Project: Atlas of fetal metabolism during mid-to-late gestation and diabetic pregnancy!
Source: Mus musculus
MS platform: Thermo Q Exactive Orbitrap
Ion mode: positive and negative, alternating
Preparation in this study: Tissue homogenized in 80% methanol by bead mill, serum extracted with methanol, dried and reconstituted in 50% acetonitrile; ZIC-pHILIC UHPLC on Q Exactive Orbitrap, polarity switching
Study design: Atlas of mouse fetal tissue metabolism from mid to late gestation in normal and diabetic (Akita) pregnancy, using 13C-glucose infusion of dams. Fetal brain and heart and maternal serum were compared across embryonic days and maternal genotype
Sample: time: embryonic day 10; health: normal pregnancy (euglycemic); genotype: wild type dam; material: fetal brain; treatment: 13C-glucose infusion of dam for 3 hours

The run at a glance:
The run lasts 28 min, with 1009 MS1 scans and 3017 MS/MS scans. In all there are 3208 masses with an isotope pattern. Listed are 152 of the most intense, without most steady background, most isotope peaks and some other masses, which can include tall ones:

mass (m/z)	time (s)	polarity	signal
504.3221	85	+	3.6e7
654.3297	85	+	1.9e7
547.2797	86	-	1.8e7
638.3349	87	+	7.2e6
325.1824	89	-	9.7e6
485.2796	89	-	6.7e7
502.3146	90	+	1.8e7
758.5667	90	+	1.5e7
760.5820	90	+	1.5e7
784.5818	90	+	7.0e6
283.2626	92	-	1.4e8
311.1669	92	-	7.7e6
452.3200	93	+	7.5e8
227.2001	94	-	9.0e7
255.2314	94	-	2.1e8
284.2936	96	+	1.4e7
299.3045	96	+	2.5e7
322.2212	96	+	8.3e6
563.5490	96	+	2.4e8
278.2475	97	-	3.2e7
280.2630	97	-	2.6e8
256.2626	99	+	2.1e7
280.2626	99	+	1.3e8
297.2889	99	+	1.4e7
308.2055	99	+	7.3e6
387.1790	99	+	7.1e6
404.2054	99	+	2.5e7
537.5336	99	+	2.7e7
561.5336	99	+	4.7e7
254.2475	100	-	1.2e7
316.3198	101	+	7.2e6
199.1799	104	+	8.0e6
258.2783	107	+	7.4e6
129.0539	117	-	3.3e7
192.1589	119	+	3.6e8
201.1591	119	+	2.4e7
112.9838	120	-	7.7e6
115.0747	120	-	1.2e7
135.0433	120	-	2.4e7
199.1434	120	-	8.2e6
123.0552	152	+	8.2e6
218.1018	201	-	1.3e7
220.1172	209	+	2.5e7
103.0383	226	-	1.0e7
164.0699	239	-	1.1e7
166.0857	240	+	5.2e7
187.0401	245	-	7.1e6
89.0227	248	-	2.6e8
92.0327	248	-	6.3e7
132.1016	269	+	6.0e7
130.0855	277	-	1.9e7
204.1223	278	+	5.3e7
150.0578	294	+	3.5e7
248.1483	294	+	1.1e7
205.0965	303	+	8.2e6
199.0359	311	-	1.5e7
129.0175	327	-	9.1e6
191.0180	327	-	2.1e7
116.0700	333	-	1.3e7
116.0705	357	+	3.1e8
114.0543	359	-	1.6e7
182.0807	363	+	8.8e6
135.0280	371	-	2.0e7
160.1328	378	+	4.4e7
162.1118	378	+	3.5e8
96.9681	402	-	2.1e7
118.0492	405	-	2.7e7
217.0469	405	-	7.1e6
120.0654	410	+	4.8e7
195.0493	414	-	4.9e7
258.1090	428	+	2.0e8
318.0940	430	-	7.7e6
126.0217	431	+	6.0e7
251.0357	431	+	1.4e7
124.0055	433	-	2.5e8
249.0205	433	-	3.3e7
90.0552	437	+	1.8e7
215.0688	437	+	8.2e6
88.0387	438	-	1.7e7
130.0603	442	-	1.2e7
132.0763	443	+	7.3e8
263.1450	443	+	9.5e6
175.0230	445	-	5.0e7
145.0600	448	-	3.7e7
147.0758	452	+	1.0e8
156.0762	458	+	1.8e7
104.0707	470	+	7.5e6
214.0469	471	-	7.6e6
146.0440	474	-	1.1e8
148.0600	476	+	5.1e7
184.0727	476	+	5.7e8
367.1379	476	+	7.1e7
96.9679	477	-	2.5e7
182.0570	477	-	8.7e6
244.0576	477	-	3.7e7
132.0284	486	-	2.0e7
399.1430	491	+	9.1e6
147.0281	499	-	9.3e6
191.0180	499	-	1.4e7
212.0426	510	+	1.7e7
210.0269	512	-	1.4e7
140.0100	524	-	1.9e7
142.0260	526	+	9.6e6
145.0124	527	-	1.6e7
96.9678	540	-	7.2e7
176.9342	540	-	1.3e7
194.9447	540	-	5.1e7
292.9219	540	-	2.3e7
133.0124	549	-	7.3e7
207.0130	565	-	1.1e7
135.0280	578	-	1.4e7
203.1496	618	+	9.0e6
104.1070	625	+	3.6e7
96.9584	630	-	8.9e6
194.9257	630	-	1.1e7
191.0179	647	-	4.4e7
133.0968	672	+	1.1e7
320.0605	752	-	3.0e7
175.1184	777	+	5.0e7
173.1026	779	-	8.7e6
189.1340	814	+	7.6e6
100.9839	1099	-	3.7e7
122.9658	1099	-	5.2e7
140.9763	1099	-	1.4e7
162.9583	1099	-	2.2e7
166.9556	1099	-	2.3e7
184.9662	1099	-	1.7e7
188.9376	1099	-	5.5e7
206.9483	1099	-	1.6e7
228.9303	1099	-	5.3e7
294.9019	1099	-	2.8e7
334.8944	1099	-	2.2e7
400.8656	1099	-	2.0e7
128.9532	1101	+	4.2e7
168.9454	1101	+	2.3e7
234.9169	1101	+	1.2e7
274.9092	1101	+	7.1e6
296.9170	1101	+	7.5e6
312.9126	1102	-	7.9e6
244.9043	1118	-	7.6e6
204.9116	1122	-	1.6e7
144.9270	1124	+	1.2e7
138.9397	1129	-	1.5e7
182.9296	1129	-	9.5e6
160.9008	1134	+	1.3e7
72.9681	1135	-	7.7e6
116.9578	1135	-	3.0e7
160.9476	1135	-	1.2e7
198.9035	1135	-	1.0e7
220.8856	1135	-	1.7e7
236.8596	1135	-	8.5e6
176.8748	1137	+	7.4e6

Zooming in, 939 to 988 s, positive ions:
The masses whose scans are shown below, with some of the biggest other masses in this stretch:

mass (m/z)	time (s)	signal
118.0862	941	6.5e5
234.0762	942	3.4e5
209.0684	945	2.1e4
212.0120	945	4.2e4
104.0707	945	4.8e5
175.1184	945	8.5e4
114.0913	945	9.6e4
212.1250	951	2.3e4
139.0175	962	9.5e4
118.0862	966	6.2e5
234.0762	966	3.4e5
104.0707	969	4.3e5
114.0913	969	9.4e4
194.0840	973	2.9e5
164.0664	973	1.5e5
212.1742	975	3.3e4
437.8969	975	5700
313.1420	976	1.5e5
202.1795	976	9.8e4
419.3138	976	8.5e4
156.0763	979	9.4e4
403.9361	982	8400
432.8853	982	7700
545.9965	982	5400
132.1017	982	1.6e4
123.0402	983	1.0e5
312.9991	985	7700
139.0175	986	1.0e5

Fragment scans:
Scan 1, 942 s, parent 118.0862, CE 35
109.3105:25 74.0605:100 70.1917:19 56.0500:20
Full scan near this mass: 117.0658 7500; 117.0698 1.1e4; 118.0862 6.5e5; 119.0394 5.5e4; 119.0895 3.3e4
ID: Composition C5H12NO2+; not identified further. (p = 0.99).
Peak formulas, by exact mass:
- m/z 56.0500 C3H6N+
- m/z 74.0605 C3H8NO+

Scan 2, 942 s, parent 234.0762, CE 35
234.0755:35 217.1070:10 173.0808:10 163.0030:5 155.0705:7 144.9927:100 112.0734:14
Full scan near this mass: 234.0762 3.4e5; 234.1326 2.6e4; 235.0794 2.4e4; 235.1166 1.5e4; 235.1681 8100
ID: [M+Na]+ of C7H17NO4S; best candidate, uncertain: C[N+](C)(CCO)CCCS(=O)(=O)[O-]. (p = 0.59).
Peak formulas, by exact mass:
- m/z 112.0734 C4H11NNaO+
- m/z 144.9927 C3H6NaO3S+
- m/z 163.0030 C3H8NaO4S+
- m/z 234.0755 precursor
Chance of each structure for C7H17NO4S [M+Na]+:
- C[N+](C)(CCO)CCCS(=O)(=O)[O-]: 59%
- not listed: 41%

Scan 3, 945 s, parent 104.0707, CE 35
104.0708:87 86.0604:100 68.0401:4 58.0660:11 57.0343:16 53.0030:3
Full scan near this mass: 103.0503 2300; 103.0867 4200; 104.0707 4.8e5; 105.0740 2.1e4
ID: [M+H]+ of C4H9NO2; best candidate, uncertain: 3-aminoisobutanoic acid, CC(CN)C(=O)O. (p = 0.62).
Peak formulas, by exact mass:
- m/z 57.0343 C3H5O+
- m/z 58.0660 C3H8N+
- m/z 86.0604 C4H8NO+
- m/z 104.0708 precursor
Chance of each structure for C4H9NO2 [M+H]+:
- 3-aminoisobutanoic acid, CC(CN)C(=O)O: 62%
- not listed: 38%

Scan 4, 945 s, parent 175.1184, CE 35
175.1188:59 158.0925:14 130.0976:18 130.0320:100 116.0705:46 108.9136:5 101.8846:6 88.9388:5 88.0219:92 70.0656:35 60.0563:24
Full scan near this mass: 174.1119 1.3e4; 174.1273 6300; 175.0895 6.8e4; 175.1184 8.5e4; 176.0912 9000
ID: Likely Arginine, NC(N)=NCCCC(N)C(=O)O (C6H14N4O2, [M+H]+).

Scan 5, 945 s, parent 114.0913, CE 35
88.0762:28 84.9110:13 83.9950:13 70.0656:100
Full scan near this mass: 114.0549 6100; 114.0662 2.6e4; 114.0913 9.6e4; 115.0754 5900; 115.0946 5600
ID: Likely formula C6H11NO ([M+H]+, ion C6H12NO+). (p = 0.77).
Peak formulas, by exact mass:
- m/z 70.0656 C4H8N+
- m/z 88.0762 C4H10NO+
Chance of each structure for C6H11NO [M+H]+:
- 2,4,5-trimethyl-2,5-dihydro-1,3-oxazole, CC1=NC(C)OC1C: 14%
- not listed: 86%

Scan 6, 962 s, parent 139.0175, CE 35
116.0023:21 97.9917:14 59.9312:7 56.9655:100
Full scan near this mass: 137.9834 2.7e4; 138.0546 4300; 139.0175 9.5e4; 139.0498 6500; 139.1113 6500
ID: Probably not a sample metabolite as such: calcium adduct ion, CaC4H7N2O+. This scan alone may not settle the call. (p = 0.90)

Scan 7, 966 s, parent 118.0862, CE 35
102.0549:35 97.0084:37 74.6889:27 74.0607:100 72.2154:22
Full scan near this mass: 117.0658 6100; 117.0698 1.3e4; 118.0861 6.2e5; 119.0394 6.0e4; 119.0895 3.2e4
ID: Composition C5H12NO2+; not identified further. (p = 0.98).
Peak formulas, by exact mass:
- m/z 74.0607 C3H8NO+
- m/z 102.0549 C4H8NO2+

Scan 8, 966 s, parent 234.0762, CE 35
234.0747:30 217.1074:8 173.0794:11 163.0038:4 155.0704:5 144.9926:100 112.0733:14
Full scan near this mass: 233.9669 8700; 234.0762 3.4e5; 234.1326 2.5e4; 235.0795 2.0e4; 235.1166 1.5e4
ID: [M+Na]+ of C7H17NO4S; best candidate, uncertain: C[N+](C)(CCO)CCCS(=O)(=O)[O-]. (p = 0.59). Class: Organic sulfonic acids and derivatives.
Peak formulas, by exact mass:
- m/z 112.0733 C4H11NNaO+
- m/z 144.9926 C3H6NaO3S+
- m/z 173.0794 C6H14NaO4+
- m/z 234.0747 precursor
Chance of each structure for C7H17NO4S [M+Na]+:
- C[N+](C)(CCO)CCCS(=O)(=O)[O-]: 59%
- not listed: 41%

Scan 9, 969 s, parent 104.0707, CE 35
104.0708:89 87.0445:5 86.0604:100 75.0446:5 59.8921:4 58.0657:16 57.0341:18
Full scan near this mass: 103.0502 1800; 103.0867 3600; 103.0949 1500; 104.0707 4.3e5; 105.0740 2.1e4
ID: [M+H]+ of C4H9NO2; best candidate, uncertain: 3-aminoisobutanoic acid, CC(CN)C(=O)O. (p = 0.62).
Peak formulas, by exact mass:
- m/z 57.0341 C3H5O+
- m/z 58.0657 C3H8N+
- m/z 75.0446 C3H7O2+
- m/z 86.0604 C4H8NO+
- m/z 87.0445 C4H7O2+
- m/z 104.0708 precursor
Chance of each structure for C4H9NO2 [M+H]+:
- 3-aminoisobutanoic acid, CC(CN)C(=O)O: 62%
- not listed: 38%

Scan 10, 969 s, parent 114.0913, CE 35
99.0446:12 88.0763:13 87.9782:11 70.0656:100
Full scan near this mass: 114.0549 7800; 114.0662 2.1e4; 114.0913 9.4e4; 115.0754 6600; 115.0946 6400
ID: Composition C6H12NO+; not identified further. (p = 0.97).
Peak formulas, by exact mass:
- m/z 70.0656 C4H8N+
- m/z 88.0763 C4H10NO+
Chance of each structure for C6H13NO2 [M+H-H2O]+:
- 4-(2-Hydroxyethyl)morpholine, OCCN1CCOCC1: 26%
- not listed: 74%

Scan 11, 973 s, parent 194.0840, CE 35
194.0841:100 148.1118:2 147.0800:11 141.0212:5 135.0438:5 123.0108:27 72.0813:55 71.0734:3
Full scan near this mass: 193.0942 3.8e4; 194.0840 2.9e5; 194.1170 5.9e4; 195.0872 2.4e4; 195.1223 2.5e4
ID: Tentative composition C7H16NO3S+. (p = 0.77).
Peak formulas, by exact mass:
- m/z 72.0813 C4H10N+
- m/z 123.0108 C3H7O3S+
- m/z 194.0841 precursor

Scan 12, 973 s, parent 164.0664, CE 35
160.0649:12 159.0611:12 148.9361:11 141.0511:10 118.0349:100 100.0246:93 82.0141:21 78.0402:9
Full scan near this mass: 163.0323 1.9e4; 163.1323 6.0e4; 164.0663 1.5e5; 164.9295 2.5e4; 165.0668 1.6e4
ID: Probably not a sample metabolite as such: magnesium adduct ion, MgC6H10N3O+. (p = 0.65)

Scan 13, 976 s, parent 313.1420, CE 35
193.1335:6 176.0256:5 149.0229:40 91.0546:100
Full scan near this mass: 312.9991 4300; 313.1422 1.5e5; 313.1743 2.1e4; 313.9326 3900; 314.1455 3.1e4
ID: [M+H]+ of C19H20O4; probably Benzyl butyl phthalate, CCCCOC(=O)c1ccccc1C(=O)OCc1ccccc1 or a near isomer. (p = 0.86). Class: Benzene and substituted derivatives.
Peak formulas, by exact mass:
- m/z 91.0546 C7H7+
- m/z 149.0229 C8H5O3+

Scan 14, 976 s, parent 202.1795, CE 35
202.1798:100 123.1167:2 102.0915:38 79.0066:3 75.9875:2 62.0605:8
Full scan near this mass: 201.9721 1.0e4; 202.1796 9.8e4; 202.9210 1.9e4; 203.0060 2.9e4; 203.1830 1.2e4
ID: Likely 4-Hydroxy-1-(2-hydroxyethyl)-2,2,6,6-tetramethylpiperidine, CC1(C)CC(O)CC(C)(C)N1CCO (C11H23NO2, [M+H]+). (p = 0.78).
Peak formulas, by exact mass:
- m/z 62.0605 C2H8NO+
- m/z 102.0915 C5H12NO+
- m/z 123.1167 C9H15+
- m/z 202.1798 precursor
Chance of each structure for C11H23NO2 [M+H]+:
- 4-Hydroxy-1-(2-hydroxyethyl)-2,2,6,6-tetramethylpiperidine, CC1(C)CC(O)CC(C)(C)N1CCO: 78%
- 1-(2-hydroxyethyl)-2,2,5,6-tetramethylpiperidin-4-ol, CC1C(O)CC(C)(C)N(CCO)C1C: 4%
- 1-(2-hydroxyethyl)-2,2,5,5-tetramethylpiperidin-4-ol, CC1(C)CN(CCO)C(C)(C)CC1O: 4%
- not listed: 14%

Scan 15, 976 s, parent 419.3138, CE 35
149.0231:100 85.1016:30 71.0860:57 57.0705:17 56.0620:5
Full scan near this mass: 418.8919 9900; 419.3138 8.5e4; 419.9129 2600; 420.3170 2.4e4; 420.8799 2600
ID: Tentative formulas, best first: C26H43O4+, score 0.89. Assuming C26H43O4+: peaks explained: 149.0231 C8H5O3+, 85.1016 C6H13+, 71.0860 C5H11+, 57.0705 C4H9+. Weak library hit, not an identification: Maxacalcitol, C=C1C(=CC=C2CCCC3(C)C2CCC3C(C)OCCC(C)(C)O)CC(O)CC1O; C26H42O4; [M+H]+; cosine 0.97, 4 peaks.

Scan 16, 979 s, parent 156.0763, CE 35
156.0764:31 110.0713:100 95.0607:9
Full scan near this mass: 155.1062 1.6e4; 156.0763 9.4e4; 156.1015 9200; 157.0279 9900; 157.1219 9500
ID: Likely formula C6H9N3O2 ([M+H]+, ion C6H10N3O2+). (p = 0.77).
Peak formulas, by exact mass:
- m/z 95.0607 C5H7N2+
- m/z 110.0713 C5H8N3+
- m/z 156.0764 precursor
Chance of each structure for C6H9N3O2 [M+H]+:
- histidine, NC(Cc1c[nH]cn1)C(=O)O: 38%
- 3-Imidazolyl-alanine, NC(Cc1ncc[nH]1)C(=O)O: 6%
- Cc1ncc(N)n1CC(=O)O (in silico): 4%
- not listed: 52%

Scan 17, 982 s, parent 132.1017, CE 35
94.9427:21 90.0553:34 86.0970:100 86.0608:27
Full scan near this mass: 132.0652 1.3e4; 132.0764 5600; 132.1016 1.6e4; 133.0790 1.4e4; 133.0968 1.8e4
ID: Likely formula C6H13NO2 ([M+H]+, ion C6H14NO2+). (p = 0.89) Class: Carboxylic acids and derivatives. The spectrum may be mixed.
Peak formulas, by exact mass:
- m/z 86.0608 C4H8NO+
- m/z 86.0970 C5H12N+
- m/z 90.0553 C3H8NO2+
Chance of each structure for C6H13NO2 [M+H]+:
- 2-(propylamino)propanoic acid, CCCNC(C)C(=O)O: 12%
- not listed: 88%

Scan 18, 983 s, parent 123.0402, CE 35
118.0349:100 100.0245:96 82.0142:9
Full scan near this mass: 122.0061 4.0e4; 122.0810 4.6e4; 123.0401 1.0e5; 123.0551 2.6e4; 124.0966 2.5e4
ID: Probably not a sample metabolite as such: magnesium adduct ion, MgC4H7N2O+. (p = 0.90)

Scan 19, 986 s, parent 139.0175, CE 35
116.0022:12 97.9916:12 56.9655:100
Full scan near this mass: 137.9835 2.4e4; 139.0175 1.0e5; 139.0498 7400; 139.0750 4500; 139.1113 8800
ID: Probably not a sample metabolite as such: calcium adduct ion, CaC4H7N2O+. This scan alone may not settle the call. (p = 0.90)

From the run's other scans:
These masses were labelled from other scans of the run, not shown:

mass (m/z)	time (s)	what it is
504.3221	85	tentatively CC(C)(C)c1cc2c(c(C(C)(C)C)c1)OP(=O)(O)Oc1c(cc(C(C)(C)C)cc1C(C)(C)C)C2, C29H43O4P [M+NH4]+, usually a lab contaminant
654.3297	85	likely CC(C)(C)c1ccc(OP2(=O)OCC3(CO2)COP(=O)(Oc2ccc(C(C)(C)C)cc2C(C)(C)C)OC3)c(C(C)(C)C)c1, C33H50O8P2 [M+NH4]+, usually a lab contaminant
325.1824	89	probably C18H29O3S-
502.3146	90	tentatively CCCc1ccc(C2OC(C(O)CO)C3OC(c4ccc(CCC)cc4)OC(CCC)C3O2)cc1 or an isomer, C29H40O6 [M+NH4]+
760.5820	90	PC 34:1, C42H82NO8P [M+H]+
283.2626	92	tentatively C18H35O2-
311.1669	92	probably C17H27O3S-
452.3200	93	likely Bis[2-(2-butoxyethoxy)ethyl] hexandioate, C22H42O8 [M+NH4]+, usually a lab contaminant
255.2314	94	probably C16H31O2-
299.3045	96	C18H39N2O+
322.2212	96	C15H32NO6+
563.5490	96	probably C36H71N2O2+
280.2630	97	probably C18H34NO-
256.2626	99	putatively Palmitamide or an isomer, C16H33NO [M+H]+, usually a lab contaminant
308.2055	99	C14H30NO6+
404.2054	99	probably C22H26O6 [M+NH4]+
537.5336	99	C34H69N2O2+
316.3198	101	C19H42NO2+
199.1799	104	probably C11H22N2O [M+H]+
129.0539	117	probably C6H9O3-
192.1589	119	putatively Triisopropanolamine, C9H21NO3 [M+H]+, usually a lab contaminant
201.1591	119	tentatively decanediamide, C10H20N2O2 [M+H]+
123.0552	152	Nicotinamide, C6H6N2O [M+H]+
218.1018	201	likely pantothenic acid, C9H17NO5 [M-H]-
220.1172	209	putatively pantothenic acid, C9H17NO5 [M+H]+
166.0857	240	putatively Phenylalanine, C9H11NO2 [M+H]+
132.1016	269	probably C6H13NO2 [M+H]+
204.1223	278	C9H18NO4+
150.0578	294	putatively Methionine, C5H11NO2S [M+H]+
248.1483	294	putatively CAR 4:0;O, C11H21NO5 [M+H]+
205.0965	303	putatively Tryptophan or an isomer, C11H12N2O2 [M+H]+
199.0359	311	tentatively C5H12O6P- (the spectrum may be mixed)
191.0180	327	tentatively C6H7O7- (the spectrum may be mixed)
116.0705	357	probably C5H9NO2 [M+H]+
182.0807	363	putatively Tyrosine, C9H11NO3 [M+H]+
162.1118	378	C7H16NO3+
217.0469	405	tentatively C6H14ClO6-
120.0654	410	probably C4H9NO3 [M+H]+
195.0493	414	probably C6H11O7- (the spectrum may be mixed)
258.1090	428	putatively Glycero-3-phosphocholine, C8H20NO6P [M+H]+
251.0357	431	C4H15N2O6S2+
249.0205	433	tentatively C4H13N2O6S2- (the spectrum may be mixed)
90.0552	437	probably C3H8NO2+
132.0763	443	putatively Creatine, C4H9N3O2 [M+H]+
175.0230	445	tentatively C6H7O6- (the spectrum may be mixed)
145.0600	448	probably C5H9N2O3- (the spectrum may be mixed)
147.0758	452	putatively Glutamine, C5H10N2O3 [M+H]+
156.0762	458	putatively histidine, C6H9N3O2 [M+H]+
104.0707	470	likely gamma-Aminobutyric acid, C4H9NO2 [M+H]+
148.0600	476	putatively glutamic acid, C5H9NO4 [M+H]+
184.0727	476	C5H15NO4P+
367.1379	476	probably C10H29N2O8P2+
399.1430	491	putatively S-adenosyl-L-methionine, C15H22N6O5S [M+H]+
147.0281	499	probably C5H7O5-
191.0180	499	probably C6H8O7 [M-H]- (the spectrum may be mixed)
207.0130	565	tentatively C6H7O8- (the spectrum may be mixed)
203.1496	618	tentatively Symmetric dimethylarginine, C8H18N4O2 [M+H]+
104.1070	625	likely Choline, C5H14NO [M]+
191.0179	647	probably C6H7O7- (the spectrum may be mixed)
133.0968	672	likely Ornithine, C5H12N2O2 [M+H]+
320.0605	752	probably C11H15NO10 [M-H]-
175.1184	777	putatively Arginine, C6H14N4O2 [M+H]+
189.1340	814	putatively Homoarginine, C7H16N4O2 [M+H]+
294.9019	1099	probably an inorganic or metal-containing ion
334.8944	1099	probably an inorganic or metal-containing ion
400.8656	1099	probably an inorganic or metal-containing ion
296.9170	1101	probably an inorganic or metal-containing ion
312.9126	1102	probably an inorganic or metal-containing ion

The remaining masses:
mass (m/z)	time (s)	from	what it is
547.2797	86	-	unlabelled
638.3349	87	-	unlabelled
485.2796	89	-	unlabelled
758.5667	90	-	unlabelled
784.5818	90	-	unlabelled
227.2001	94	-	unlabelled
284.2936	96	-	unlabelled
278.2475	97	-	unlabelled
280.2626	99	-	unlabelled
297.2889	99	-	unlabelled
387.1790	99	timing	probably [M+H]+ of the molecule that gives 404.2054 (C22H26O6)
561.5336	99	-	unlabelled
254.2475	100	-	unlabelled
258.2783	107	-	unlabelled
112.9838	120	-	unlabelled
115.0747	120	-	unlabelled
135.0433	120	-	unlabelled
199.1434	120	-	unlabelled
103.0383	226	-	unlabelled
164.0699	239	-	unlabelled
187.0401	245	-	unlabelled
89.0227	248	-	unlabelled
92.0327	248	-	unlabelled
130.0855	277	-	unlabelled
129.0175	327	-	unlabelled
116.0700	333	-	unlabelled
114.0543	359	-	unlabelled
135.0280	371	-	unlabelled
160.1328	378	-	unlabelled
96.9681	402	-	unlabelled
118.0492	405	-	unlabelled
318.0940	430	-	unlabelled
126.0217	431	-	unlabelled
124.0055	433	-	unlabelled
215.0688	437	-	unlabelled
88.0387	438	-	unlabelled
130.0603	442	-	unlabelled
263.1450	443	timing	probably [2M+H]+ of the molecule that gives 132.0763 (putatively Creatine)
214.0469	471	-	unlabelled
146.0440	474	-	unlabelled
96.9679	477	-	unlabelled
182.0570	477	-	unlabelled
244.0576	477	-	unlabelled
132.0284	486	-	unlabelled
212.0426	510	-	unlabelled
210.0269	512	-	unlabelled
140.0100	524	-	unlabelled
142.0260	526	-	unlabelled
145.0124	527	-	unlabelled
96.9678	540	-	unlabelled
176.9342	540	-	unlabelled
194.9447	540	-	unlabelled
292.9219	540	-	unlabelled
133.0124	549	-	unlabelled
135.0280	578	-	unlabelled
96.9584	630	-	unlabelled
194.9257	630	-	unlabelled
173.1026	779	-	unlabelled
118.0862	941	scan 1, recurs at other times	C5H12NO2+ (perhaps background, or a peak's tail)
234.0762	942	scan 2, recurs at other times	tentatively C[N+](C)(CCO)CCCS(=O)(=O)[O-], C7H17NO4S [M+Na]+, usually a lab contaminant (perhaps background, or a peak's tail)
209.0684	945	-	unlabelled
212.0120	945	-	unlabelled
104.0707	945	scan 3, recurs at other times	tentatively 3-aminoisobutanoic acid, C4H9NO2 [M+H]+ (perhaps background, or a peak's tail)
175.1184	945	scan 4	likely Arginine, C6H14N4O2 [M+H]+
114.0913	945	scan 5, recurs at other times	probably C6H11NO [M+H]+ (perhaps background, or a peak's tail)
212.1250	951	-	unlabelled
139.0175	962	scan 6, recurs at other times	probably a calcium adduct ion (perhaps background, or a peak's tail)
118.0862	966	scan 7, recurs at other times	C5H12NO2+ (perhaps background, or a peak's tail)
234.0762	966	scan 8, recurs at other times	tentatively C[N+](C)(CCO)CCCS(=O)(=O)[O-], C7H17NO4S [M+Na]+, usually a lab contaminant (perhaps background, or a peak's tail)
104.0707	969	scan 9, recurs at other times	tentatively 3-aminoisobutanoic acid, C4H9NO2 [M+H]+ (perhaps background, or a peak's tail)
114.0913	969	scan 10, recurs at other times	C6H12NO+ (perhaps background, or a peak's tail)
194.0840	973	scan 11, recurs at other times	tentatively C7H16NO3S+ (perhaps background, or a peak's tail)
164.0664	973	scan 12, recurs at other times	probably a magnesium adduct ion (perhaps background, or a peak's tail)
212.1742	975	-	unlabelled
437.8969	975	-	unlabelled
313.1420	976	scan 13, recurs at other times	likely Benzyl butyl phthalate or an isomer, C19H20O4 [M+H]+, usually a lab contaminant (perhaps background, or a peak's tail)
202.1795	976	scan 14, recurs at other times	likely 4-Hydroxy-1-(2-hydroxyethyl)-2,2,6,6-tetramethylpiperidine, C11H23NO2 [M+H]+, usually a lab contaminant (perhaps background, or a peak's tail)
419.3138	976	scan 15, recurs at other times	unlabelled (perhaps background, or a peak's tail)
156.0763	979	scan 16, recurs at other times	probably C6H9N3O2 [M+H]+ (perhaps background, or a peak's tail)
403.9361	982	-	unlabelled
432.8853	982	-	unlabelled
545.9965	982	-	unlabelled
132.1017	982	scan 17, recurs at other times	probably C6H13NO2 [M+H]+ (the spectrum may be mixed) (perhaps background, or a peak's tail)
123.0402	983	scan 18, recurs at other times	probably a magnesium adduct ion (perhaps background, or a peak's tail)
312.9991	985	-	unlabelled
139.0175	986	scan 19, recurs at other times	probably a calcium adduct ion (perhaps background, or a peak's tail)
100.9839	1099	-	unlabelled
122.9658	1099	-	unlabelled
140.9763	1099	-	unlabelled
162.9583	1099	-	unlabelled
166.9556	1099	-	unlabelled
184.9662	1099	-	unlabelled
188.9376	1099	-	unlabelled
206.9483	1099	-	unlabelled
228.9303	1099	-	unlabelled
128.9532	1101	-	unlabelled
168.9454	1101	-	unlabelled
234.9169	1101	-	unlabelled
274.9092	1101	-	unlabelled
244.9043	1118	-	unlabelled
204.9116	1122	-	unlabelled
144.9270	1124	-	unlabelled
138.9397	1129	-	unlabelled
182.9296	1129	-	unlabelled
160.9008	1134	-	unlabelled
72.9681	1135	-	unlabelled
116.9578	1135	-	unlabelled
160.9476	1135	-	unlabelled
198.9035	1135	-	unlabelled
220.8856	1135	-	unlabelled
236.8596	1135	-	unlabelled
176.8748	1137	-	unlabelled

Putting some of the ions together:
- At 99 s, 2 masses probably come from one molecule, C22H26O6: 404.2054 [M+NH4]+ and 387.1790 [M+H]+.
- At 443 s, 2 masses probably come from one molecule, putatively Creatine (C4H9N3O2): 132.0763 [M+H]+ and 263.1450 [2M+H]+.